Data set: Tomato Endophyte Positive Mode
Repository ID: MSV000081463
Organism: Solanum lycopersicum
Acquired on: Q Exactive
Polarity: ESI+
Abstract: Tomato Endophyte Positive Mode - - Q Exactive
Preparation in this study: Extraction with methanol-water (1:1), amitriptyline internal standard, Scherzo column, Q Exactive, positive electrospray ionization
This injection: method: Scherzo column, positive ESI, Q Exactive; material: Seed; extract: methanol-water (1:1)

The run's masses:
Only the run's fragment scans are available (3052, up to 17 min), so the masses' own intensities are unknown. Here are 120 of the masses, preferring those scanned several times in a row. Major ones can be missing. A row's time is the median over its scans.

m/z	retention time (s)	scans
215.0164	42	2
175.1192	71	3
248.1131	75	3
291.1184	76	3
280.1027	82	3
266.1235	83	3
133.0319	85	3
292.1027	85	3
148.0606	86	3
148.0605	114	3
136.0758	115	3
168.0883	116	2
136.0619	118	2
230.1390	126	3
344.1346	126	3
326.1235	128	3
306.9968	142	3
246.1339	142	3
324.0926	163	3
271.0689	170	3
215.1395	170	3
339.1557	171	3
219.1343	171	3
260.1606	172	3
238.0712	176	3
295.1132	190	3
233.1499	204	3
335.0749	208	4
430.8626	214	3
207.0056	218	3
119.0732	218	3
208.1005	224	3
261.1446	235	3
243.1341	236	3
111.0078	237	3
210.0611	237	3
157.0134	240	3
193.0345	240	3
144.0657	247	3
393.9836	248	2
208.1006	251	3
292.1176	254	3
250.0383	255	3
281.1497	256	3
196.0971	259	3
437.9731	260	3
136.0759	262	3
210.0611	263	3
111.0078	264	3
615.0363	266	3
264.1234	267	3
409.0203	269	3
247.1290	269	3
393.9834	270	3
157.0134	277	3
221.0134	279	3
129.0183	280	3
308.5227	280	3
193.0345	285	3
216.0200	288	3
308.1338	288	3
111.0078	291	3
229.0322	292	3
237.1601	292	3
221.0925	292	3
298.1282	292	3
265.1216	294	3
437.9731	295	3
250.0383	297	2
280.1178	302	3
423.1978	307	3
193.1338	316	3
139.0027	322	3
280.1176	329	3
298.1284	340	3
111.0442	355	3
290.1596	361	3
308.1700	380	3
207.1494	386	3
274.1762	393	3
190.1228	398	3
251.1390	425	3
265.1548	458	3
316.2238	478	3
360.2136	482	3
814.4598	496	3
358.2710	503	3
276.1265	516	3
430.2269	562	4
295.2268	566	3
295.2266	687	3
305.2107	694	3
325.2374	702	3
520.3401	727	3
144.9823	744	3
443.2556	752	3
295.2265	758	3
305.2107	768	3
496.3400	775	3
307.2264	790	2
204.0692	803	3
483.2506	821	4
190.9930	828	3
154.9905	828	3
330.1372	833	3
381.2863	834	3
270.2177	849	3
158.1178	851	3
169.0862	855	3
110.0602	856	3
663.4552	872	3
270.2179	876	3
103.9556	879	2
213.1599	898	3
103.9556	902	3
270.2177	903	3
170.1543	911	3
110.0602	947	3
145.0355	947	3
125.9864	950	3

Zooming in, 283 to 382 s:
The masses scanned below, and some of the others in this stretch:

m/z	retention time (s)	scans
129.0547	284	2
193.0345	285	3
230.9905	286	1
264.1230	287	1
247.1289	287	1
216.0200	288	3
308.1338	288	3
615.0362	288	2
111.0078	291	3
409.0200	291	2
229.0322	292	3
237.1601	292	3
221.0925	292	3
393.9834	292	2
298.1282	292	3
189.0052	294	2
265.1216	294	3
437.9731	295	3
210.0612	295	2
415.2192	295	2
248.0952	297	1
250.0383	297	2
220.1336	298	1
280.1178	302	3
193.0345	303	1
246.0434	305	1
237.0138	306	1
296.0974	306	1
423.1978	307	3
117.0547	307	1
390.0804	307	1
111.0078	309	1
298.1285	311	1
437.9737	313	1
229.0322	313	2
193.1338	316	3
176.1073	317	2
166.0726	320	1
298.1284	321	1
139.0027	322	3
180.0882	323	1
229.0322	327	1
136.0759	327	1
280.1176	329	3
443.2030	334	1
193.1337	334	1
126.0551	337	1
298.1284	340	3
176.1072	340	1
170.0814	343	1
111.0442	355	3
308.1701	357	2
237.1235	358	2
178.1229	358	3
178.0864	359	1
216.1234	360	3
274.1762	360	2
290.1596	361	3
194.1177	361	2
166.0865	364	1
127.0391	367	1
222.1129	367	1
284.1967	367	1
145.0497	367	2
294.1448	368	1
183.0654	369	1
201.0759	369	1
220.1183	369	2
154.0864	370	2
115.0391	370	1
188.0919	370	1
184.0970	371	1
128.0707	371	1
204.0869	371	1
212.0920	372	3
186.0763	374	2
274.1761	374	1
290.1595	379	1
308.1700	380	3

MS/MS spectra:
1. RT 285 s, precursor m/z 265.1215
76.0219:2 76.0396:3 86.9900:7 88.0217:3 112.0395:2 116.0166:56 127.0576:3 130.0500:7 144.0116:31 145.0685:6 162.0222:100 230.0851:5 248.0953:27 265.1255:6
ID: The ion is C10H21N2O4S+. Likely class: Carboxylic acids and derivatives.
Structure candidates for C10H20N2O4S [M+H]+, most likely first:
3-methylbutanol-cysteinylglycinezwitterion, CC(C)(CCO)SCC(N)C(=O)NCC(=O)O 0.17
something else 0.83
Peak formulas, by exact mass:
248.0953 C10H18NO4S+
230.0851 C10H16NO3S+
162.0222 C5H8NO3S+
145.0685 C7H13OS+
144.0116 C5H6NO2S+
130.0500 C5H8NO3+
116.0166 C4H6NOS+
86.9900 C3H3OS+

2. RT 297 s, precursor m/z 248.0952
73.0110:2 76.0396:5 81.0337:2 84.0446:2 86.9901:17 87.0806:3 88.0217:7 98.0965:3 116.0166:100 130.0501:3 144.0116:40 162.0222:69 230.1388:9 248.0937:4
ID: The ion is C10H18NO4S+. Another ion of the same compound would help confirm this.
Peak formulas, by exact mass:
248.0937 C10H18NO4S+ precursor
162.0222 C5H8NO3S+
144.0116 C5H6NO2S+
116.0166 C4H6NOS+
88.0217 C3H6NS+
86.9901 C3H3OS+
76.0396 C2H6NO2+

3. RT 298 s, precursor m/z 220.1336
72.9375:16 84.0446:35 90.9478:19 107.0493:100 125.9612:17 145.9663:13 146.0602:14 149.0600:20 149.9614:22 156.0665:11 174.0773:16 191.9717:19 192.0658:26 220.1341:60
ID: Ion formula probably C13H18NO2+.
Peak formulas, by exact mass:
220.1341 C13H18NO2+ precursor
149.0600 C9H9O2+
146.0602 C9H8NO+
107.0493 C7H7O+
84.0446 C4H6NO+

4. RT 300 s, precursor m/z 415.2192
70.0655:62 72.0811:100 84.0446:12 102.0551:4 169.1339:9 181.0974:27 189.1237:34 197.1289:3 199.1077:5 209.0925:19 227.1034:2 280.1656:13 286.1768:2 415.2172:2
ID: Ion C18H31N4O7+, likely [M+H]+ of C18H30N4O7; structure open. Likely class: Polypeptides.
Structure candidates for C18H30N4O7 [M+H]+, most likely first:
CC(NC(=O)C(NC(=O)C1CCCN1C(=O)C(N)CCC(=O)O)C(C)C)C(=O)O (in silico) 0.15
something else 0.85
Peak formulas, by exact mass:
415.2172 C18H31N4O7+ precursor
280.1656 C14H22N3O3+
209.0925 C10H13N2O3+
199.1077 C9H15N2O3+
189.1237 C8H17N2O3+
181.0974 C9H13N2O2+
169.1339 C9H17N2O+
84.0446 C4H6NO+
72.0811 C4H10N+
70.0655 C4H8N+

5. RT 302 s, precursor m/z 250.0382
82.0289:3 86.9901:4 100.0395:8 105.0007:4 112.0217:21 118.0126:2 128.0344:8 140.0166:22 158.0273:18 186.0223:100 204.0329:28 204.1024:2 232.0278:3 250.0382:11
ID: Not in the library, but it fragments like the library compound (O=C(O)CCC(NC(CS)C(=O)O)C(=O)O) offset by -2.0157 = -H2. So [M+H]+ of C8H11NO6S. Likely change: two fewer hydrogens (one more ring or double bond). The link is tentative.
Peak formulas, by exact mass:
250.0382 C8H12NO6S+ precursor
232.0278 C8H10NO5S+
204.0329 C7H10NO4S+
186.0223 C7H8NO3S+
158.0273 C6H8NO2S+
140.0166 C6H6NOS+
128.0344 C5H6NO3+
112.0217 C5H6NS+
105.0007 C3H5O2S+
100.0395 C4H6NO2+
86.9901 C3H3OS+
82.0289 C4H4NO+

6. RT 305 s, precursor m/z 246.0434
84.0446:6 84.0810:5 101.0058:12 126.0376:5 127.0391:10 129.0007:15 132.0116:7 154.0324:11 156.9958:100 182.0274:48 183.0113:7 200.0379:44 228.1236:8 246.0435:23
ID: Ion C9H12NO5S+, likely [M+H]+ of C9H11NO5S; structure open. Likely class: Carboxylic acids and derivatives.
Structure candidates for C9H11NO5S [M+H]+, most likely first:
NC(CSCc1cc(=O)c(O)co1)C(=O)O 0.10
NC(CSc1cc(O)c(O)cc1O)C(=O)O (in silico) 0.05
NC(CSc1cc(O)cc(O)c1O)C(=O)O (in silico) 0.04
NC(CSc1c(O)cc(O)cc1O)C(=O)O (in silico) 0.03
something else 0.78
Peak formulas, by exact mass:
246.0435 C9H12NO5S+ precursor
200.0379 C8H10NO3S+
183.0113 C8H7O3S+
182.0274 C8H8NO2S+
156.9958 C6H5O3S+
154.0324 C7H8NOS+
132.0116 C4H6NO2S+
129.0007 C5H5O2S+
127.0391 C6H7O3+
126.0376 C6H8NS+
101.0058 C4H5OS+
84.0810 C5H10N+
84.0446 C4H6NO+

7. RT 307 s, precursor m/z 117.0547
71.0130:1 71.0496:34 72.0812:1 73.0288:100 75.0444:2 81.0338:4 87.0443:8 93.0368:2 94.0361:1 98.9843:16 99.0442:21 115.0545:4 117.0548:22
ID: Ion C5H9O3+, likely [M+H]+ of C5H8O3; structure open.
Peak formulas, by exact mass:
117.0548 C5H9O3+ precursor
99.0442 C5H7O2+
87.0443 C4H7O2+
81.0338 C5H5O+
73.0288 C3H5O2+
71.0496 C4H7O+

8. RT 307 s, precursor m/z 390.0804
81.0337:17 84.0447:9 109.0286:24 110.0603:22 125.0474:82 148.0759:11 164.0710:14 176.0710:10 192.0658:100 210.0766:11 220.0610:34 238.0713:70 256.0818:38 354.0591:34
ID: Ion C11H21NO12P+, likely [M+H]+ of C11H20NO12P; structure open.
Structure candidates for C11H20NO12P [M+H]+, most likely first:
O=C(O)CCC(NCC(=O)C(O)C(O)C(O)COP(=O)(O)O)C(=O)O (in silico) 0.12
something else 0.88
Peak formulas, by exact mass:
354.0591 C11H17NO10P+
210.0766 C10H12NO4+
192.0658 C10H10NO3+
176.0710 C10H10NO2+
164.0710 C9H10NO2+
148.0759 C9H10NO+
125.0474 C6H7NO2+•
110.0603 C6H8NO+
109.0286 C6H5O2+
84.0447 C4H6NO+
81.0337 C5H5O+

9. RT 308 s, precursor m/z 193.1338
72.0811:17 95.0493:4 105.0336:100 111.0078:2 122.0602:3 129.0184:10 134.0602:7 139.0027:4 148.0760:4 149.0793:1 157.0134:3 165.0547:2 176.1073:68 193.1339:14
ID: [M+H]+ of C11H16N2O, probably Aminobutyl benzamide, NCCCCNC(=O)c1ccccc1. Likely class: Benzene and substituted derivatives.
Structure candidates for C11H16N2O [M+H]+, most likely first:
Aminobutyl benzamide, NCCCCNC(=O)c1ccccc1 0.75
something else 0.25
Peak formulas, by exact mass:
193.1339 C11H17N2O+ precursor
176.1073 C11H14NO+
134.0602 C8H8NO+
105.0336 C7H5O+ benzoyl
95.0493 C6H7O+
72.0811 C4H10N+

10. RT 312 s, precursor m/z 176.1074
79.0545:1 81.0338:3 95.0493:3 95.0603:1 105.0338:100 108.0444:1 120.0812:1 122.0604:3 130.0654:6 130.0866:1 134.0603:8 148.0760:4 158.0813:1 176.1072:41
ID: Elutes with scan 9, and the two masses fit one molecule, C11H16N2O, as [M+H]+ there and [M+H-NH3]+ here. The ion is then C11H14NO+.
Peak formulas, by exact mass:
176.1072 C11H14NO+ precursor
134.0603 C8H8NO+
130.0654 C9H8N+
105.0338 C7H5O+

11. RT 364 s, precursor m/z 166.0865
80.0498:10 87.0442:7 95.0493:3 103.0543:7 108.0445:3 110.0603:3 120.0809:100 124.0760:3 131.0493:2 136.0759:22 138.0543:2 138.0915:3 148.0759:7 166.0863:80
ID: The ion is C9H12NO2+.
Peak formulas, by exact mass:
166.0863 C9H12NO2+ precursor
148.0759 C9H10NO+
136.0759 C8H10NO+
120.0809 C8H10N+
103.0543 C8H7+
87.0442 C4H7O2+
80.0498 C5H6N+

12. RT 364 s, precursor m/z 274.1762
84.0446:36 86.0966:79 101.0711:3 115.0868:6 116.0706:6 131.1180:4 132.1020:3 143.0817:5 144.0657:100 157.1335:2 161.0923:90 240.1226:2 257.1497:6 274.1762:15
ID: Ion C12H24N3O4+, likely [M+H]+ of C12H23N3O4; structure open. Likely class: Carboxylic acids and derivatives.
Structure candidates for C12H23N3O4 [M+H]+, most likely first:
COC(=O)C(CCC(N)=O)NC(=O)C(N)CC(C)C (in silico) 0.13
CCC(C)C(N)C(=O)NC(CCC(N)=O)C(=O)OC (in silico) 0.05
something else 0.82
Peak formulas, by exact mass:
274.1762 C12H24N3O4+ precursor
257.1497 C12H21N2O4+
161.0923 C6H13N2O3+
144.0657 C6H10NO3+
143.0817 C6H11N2O2+
131.1180 C6H15N2O+
116.0706 C5H10NO2+
115.0868 C5H11N2O+
86.0966 C5H12N+
84.0446 C4H6NO+

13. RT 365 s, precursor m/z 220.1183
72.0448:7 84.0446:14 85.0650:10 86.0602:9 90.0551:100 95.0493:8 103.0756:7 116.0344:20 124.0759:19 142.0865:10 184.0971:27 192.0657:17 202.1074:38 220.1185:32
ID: Formula C9H17NO5, ion [M+H]+. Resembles pantothenic acid (CC(C)(CO)C(O)C(=O)NCCC(=O)O) but not peak for peak; possibly an isomer. Class: Organic oxygen compounds > Organooxygen compounds.
Peak formulas, by exact mass:
220.1185 C9H18NO5+ precursor
202.1074 C9H16NO4+
184.0971 C9H14NO3+
142.0865 C7H12NO2+
124.0759 C7H10NO+
116.0344 C4H6NO3+
103.0756 C5H11O2+
95.0493 C6H7O+
90.0551 C3H8NO2+
85.0650 C5H9O+
72.0448 C3H6NO+

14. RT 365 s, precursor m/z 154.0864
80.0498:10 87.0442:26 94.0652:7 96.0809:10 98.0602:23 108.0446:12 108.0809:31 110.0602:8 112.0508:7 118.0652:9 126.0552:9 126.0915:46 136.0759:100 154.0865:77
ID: The ion is C8H12NO2+.
Peak formulas, by exact mass:
154.0865 C8H12NO2+ precursor
136.0759 C8H10NO+
126.0915 C7H12NO+
126.0552 C6H8NO2+
118.0652 C8H8N+
110.0602 C6H8NO+
108.0809 C7H10N+
108.0446 C6H6NO+
98.0602 C5H8NO+
96.0809 C6H10N+
94.0652 C6H8N+
87.0442 C4H7O2+
80.0498 C5H6N+

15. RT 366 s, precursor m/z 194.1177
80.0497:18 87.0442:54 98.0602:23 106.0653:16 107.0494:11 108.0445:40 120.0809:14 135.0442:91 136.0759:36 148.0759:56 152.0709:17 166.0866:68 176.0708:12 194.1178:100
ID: Ion C11H16NO2+, likely [M+H]+ of C11H15NO2; structure open.
Structure candidates, most likely first:
isoproterenol, CC(C)NCC(O)c1ccc(O)c(O)c1 as [M+H-H2O]+ 0.05
2-phenyl-2-(propylamino)acetic acid, CCCNC(C(=O)O)c1ccccc1 as [M+H]+ 0.05
2-phenyl-2-(propan-2-ylamino)acetic acid, CC(C)NC(C(=O)O)c1ccccc1 as [M+H]+ 0.03
something else 0.87
Peak formulas, by exact mass:
194.1178 C11H16NO2+ precursor
166.0866 C9H12NO2+
152.0709 C8H10NO2+
148.0759 C9H10NO+
136.0759 C8H10NO+
135.0442 C8H7O2+
120.0809 C8H10N+
108.0445 C6H6NO+
107.0494 C7H7O+
106.0653 C7H8N+
98.0602 C5H8NO+
87.0442 C4H7O2+
80.0497 C5H6N+

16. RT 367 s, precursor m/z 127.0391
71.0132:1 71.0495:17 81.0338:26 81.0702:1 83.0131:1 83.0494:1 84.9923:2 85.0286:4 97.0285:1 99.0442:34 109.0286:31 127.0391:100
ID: The ion is C6H7O3+.
Peak formulas, by exact mass:
127.0391 C6H7O3+ precursor
109.0286 C6H5O2+
99.0442 C5H7O2+
85.0286 C4H5O2+
84.9923 C3HO3+
81.0338 C5H5O+
71.0495 C4H7O+

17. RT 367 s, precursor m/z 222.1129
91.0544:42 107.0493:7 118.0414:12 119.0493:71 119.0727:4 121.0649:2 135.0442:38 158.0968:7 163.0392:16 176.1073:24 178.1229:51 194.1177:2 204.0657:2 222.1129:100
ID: The ion is C12H16NO3+.
Peak formulas, by exact mass:
222.1129 C12H16NO3+ precursor
178.1229 C11H16NO+
176.1073 C11H14NO+
163.0392 C9H7O3+
158.0968 C11H12N+
135.0442 C8H7O2+
119.0493 C8H7O+
118.0414 C8H6O+•
107.0493 C7H7O+
91.0544 C7H7+

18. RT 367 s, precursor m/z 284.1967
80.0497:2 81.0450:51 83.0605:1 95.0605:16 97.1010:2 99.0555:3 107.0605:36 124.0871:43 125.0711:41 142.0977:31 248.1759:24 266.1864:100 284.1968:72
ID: Ion C14H26N3O3+, likely [M+H]+ of C14H25N3O3; structure open.
Structure candidates for C14H25N3O3 [M+H]+, most likely first:
CCCCCC(O)CC(=O)NC(CO)Cc1cnc[nH]1 (in silico) 0.07
CCC(O)CCCCC(=O)NC(CO)Cc1cnc[nH]1 (in silico) 0.03
O=C(CCCCCCCO)NC(CO)Cc1cnc[nH]1 (in silico) 0.03
something else 0.87
Peak formulas, by exact mass:
284.1968 C14H26N3O3+ precursor
266.1864 C14H24N3O2+
248.1759 C14H22N3O+
142.0977 C6H12N3O+
125.0711 C6H9N2O+
124.0871 C6H10N3+
107.0605 C6H7N2+
95.0605 C5H7N2+
81.0450 C4H5N2+

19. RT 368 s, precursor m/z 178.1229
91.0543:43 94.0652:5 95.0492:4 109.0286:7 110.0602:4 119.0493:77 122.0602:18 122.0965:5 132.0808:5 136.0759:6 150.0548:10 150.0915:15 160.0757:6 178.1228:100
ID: The ion is C11H16NO+.
Peak formulas, by exact mass:
178.1228 C11H16NO+ precursor
150.0915 C9H12NO+
136.0759 C8H10NO+
132.0808 C9H10N+
122.0965 C8H12N+
122.0602 C7H8NO+
119.0493 C8H7O+
110.0602 C6H8NO+
95.0492 C6H7O+
94.0652 C6H8N+
91.0543 C7H7+

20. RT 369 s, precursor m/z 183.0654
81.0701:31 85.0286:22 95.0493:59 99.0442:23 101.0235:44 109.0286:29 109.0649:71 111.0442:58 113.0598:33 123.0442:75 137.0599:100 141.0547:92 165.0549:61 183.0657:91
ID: The ion is C9H11O4+.
Peak formulas, by exact mass:
183.0657 C9H11O4+ precursor
165.0549 C9H9O3+
141.0547 C7H9O3+
137.0599 C8H9O2+
123.0442 C7H7O2+
113.0598 C6H9O2+
111.0442 C6H7O2+
109.0649 C7H9O+
109.0286 C6H5O2+
101.0235 C4H5O3+
99.0442 C5H7O2+
95.0493 C6H7O+
85.0286 C4H5O2+
81.0701 C6H9+

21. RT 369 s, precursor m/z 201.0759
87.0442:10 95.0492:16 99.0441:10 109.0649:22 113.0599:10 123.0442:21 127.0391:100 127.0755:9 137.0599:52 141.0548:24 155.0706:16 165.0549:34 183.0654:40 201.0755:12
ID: The ion is C9H13O5+.
Peak formulas, by exact mass:
201.0755 C9H13O5+ precursor
183.0654 C9H11O4+
165.0549 C9H9O3+
155.0706 C8H11O3+
141.0548 C7H9O3+
137.0599 C8H9O2+
127.0755 C7H11O2+
127.0391 C6H7O3+
123.0442 C7H7O2+
113.0599 C6H9O2+
109.0649 C7H9O+
99.0441 C5H7O2+
95.0492 C6H7O+
87.0442 C4H7O2+

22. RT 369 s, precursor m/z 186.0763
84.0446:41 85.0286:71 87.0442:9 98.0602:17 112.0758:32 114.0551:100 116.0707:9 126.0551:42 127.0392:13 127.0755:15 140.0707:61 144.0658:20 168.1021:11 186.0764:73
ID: The ion is C8H12NO4+.
Peak formulas, by exact mass:
186.0764 C8H12NO4+ precursor
144.0658 C6H10NO3+
140.0707 C7H10NO2+
127.0755 C7H11O2+
127.0392 C6H7O3+
126.0551 C6H8NO2+
116.0707 C5H10NO2+
114.0551 C5H8NO2+
112.0758 C6H10NO+
98.0602 C5H8NO+
87.0442 C4H7O2+
85.0286 C4H5O2+
84.0446 C4H6NO+

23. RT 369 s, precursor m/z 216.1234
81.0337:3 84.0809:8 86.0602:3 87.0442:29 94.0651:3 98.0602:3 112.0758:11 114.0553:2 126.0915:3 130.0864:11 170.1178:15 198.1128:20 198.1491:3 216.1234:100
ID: Ion C10H18NO4+, likely [M+H]+ of C10H17NO4; structure open.
Peak formulas, by exact mass:
216.1234 C10H18NO4+ precursor
198.1128 C10H16NO3+
170.1178 C9H16NO2+
130.0864 C6H12NO2+
126.0915 C7H12NO+
114.0553 C5H8NO2+
112.0758 C6H10NO+
98.0602 C5H8NO+
94.0651 C6H8N+
87.0442 C4H7O2+
86.0602 C4H8NO+
84.0809 C5H10N+
81.0337 C5H5O+

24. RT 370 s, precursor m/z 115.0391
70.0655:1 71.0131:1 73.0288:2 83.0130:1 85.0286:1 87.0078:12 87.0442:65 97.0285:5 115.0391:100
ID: The ion is C5H7O3+.
Peak formulas, by exact mass:
115.0391 C5H7O3+ precursor
97.0285 C5H5O2+
87.0442 C4H7O2+
87.0078 C3H3O3+

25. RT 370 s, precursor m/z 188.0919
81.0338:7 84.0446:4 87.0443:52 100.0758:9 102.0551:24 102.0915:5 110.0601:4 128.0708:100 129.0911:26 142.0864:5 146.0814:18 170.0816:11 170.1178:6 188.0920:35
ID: The ion is C8H14NO4+.
Peak formulas, by exact mass:
188.0920 C8H14NO4+ precursor
170.0816 C8H12NO3+
146.0814 C6H12NO3+
142.0864 C7H12NO2+
129.0911 C7H13O2+
128.0708 C6H10NO2+
102.0915 C5H12NO+
102.0551 C4H8NO2+
100.0758 C5H10NO+
87.0443 C4H7O2+
84.0446 C4H6NO+
81.0338 C5H5O+

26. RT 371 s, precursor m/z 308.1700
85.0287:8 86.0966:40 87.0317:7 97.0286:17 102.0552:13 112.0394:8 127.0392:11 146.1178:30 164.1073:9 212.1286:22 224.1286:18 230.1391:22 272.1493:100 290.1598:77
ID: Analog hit: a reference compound | CC(C)CC(NC(C=O)C(O)C(O)C(O)CO)C(=O)O | [M+H]+ | delta +14.0157 | +CH2. Likely C13H25NO7, observed as [M+H]+. The link is tentative.
Peak formulas, by exact mass:
290.1598 C13H24NO6+
272.1493 C13H22NO5+
230.1391 C11H20NO4+
224.1286 C12H18NO3+
212.1286 C11H18NO3+
164.1073 C10H14NO+
146.1178 C7H16NO2+
127.0392 C6H7O3+
97.0286 C5H5O2+
86.0966 C5H12N+
85.0287 C4H5O2+

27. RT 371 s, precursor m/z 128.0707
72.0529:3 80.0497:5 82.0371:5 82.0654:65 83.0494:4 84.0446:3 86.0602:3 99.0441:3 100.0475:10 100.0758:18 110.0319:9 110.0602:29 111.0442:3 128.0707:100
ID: The ion is C6H10NO2+.
Peak formulas, by exact mass:
128.0707 C6H10NO2+ precursor
111.0442 C6H7O2+
110.0602 C6H8NO+
100.0758 C5H10NO+
99.0441 C5H7O2+
86.0602 C4H8NO+
84.0446 C4H6NO+
83.0494 C5H7O+
82.0654 C5H8N+
80.0497 C5H6N+

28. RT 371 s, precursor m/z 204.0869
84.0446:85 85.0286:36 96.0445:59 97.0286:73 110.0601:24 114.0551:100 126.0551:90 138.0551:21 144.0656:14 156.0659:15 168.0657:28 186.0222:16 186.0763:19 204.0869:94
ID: The ion is C8H14NO5+. Likely class: Organooxygen compounds.
Structure candidates, most likely first:
CC1=NC2C(O1)OC(CO)C(O)C2O as [M+H]+ 0.20
N-acetylglucosamine, CC(=O)NC1C(O)OC(CO)C(O)C1O as [M+H-H2O]+ 0.05
something else 0.75
Peak formulas, by exact mass:
204.0869 C8H14NO5+ precursor
186.0763 C8H12NO4+
168.0657 C8H10NO3+
156.0659 C7H10NO3+
144.0656 C6H10NO3+
138.0551 C7H8NO2+
126.0551 C6H8NO2+
114.0551 C5H8NO2+
110.0601 C6H8NO+
97.0286 C5H5O2+
96.0445 C5H6NO+
85.0286 C4H5O2+
84.0446 C4H6NO+

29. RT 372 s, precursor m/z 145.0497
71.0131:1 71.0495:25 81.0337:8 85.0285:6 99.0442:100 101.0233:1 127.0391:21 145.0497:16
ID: The ion is C6H9O4+.
Peak formulas, by exact mass:
145.0497 C6H9O4+ precursor
127.0391 C6H7O3+
99.0442 C5H7O2+
85.0285 C4H5O2+
81.0337 C5H5O+
71.0495 C4H7O+

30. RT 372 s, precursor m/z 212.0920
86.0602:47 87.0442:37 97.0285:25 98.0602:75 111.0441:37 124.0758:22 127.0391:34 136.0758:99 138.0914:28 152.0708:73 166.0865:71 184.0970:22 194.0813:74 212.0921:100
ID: The ion is C10H14NO4+.
Peak formulas, by exact mass:
212.0921 C10H14NO4+ precursor
194.0813 C10H12NO3+
184.0970 C9H14NO3+
166.0865 C9H12NO2+
152.0708 C8H10NO2+
138.0914 C8H12NO+
136.0758 C8H10NO+
127.0391 C6H7O3+
124.0758 C7H10NO+
111.0441 C6H7O2+
98.0602 C5H8NO+
97.0285 C5H5O2+
87.0442 C4H7O2+
86.0602 C4H8NO+

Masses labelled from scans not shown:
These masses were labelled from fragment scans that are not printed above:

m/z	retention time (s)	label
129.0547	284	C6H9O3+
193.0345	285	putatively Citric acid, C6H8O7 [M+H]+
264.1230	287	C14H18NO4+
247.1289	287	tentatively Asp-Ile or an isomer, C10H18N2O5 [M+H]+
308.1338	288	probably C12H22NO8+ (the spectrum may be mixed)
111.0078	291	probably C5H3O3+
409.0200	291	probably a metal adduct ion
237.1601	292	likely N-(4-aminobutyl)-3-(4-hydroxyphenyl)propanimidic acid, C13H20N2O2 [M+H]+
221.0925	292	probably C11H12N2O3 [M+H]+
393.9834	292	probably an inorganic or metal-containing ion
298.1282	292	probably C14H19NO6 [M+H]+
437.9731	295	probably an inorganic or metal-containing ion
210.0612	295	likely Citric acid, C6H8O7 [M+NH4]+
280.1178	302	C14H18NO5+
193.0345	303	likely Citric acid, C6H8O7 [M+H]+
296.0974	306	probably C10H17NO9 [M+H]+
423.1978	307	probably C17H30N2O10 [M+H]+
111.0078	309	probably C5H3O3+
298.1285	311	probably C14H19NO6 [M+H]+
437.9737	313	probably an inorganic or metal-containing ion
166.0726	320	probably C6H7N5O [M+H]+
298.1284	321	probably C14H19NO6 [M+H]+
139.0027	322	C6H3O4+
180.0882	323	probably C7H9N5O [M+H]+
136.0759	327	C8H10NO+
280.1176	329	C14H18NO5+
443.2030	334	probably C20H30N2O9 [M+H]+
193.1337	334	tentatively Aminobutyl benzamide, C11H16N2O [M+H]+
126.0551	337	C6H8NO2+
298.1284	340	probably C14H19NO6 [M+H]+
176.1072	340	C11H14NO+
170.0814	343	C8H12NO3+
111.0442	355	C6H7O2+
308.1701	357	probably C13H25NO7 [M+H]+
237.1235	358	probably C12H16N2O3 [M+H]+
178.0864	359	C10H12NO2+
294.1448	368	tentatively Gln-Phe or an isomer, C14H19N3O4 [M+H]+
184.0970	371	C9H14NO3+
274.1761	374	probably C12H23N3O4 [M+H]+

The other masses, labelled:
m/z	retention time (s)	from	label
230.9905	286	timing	probably [M+K]+ of the molecule that gives 193.0345 (putatively Citric acid)
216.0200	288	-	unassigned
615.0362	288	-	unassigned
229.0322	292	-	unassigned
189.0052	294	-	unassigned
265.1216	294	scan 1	C10H21N2O4S+
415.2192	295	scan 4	probably C18H30N4O7 [M+H]+
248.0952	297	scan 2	probably C10H18NO4S+
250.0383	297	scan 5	probably C8H11NO6S [M+H]+
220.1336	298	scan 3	tentatively C13H18NO2+
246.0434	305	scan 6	probably C9H11NO5S [M+H]+
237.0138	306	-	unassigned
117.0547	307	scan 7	probably C5H8O3 [M+H]+
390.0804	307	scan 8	probably C11H20NO12P [M+H]+
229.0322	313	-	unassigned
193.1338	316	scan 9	likely Aminobutyl benzamide, C11H16N2O [M+H]+
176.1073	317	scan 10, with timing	probably [M+H-NH3]+ of the molecule that gives 193.1338 (likely Aminobutyl benzamide)
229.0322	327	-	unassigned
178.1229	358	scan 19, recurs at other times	C11H16NO+ (perhaps background, or a peak's tail)
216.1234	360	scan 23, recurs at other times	probably C10H17NO4 [M+H]+ (perhaps background, or a peak's tail)
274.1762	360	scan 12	probably C12H23N3O4 [M+H]+
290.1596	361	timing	probably [M+H-H2O]+ of the molecule that gives 308.1701 (C13H25NO7)
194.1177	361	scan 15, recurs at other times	probably C11H15NO2 [M+H]+ (perhaps background, or a peak's tail)
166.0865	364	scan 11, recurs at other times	C9H12NO2+ (perhaps background, or a peak's tail)
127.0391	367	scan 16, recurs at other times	C6H7O3+ (perhaps background, or a peak's tail)
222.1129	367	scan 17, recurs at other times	C12H16NO3+ (perhaps background, or a peak's tail)
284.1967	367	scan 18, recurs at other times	probably C14H25N3O3 [M+H]+ (perhaps background, or a peak's tail)
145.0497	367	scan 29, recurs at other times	C6H9O4+ (perhaps background, or a peak's tail)
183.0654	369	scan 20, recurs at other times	C9H11O4+ (perhaps background, or a peak's tail)
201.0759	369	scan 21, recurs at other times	C9H13O5+ (perhaps background, or a peak's tail)
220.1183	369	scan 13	tentatively pantothenic acid or an isomer, C9H17NO5 [M+H]+
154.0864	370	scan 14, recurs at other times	C8H12NO2+ (perhaps background, or a peak's tail)
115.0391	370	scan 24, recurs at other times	C5H7O3+ (perhaps background, or a peak's tail)
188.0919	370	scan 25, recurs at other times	C8H14NO4+ (perhaps background, or a peak's tail)
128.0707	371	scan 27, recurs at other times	C6H10NO2+ (perhaps background, or a peak's tail)
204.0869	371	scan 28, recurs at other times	C8H14NO5+ (perhaps background, or a peak's tail)
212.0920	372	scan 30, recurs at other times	C10H14NO4+ (perhaps background, or a peak's tail)
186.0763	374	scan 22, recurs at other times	C8H12NO4+ (perhaps background, or a peak's tail)
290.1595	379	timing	probably [M+H-H2O]+ of the molecule that gives 308.1700 (C13H25NO7)
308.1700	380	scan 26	probably C13H25NO7 [M+H]+

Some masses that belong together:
- At 285 s, 2 masses probably come from one molecule, putatively Citric acid (C6H8O7): 193.0345 [M+H]+ and 230.9905 [M+K]+.
- At 316 s, 2 masses probably come from one molecule, likely Aminobutyl benzamide (C11H16N2O): 193.1338 [M+H]+ and 176.1073 [M+H-NH3]+.
- At 357 s, 2 masses probably come from one molecule, C13H25NO7: 308.1701 [M+H]+ and 290.1596 [M+H-H2O]+.
- At 380 s, 2 masses probably come from one molecule, C13H25NO7: 308.1700 [M+H]+ and 290.1595 [M+H-H2O]+.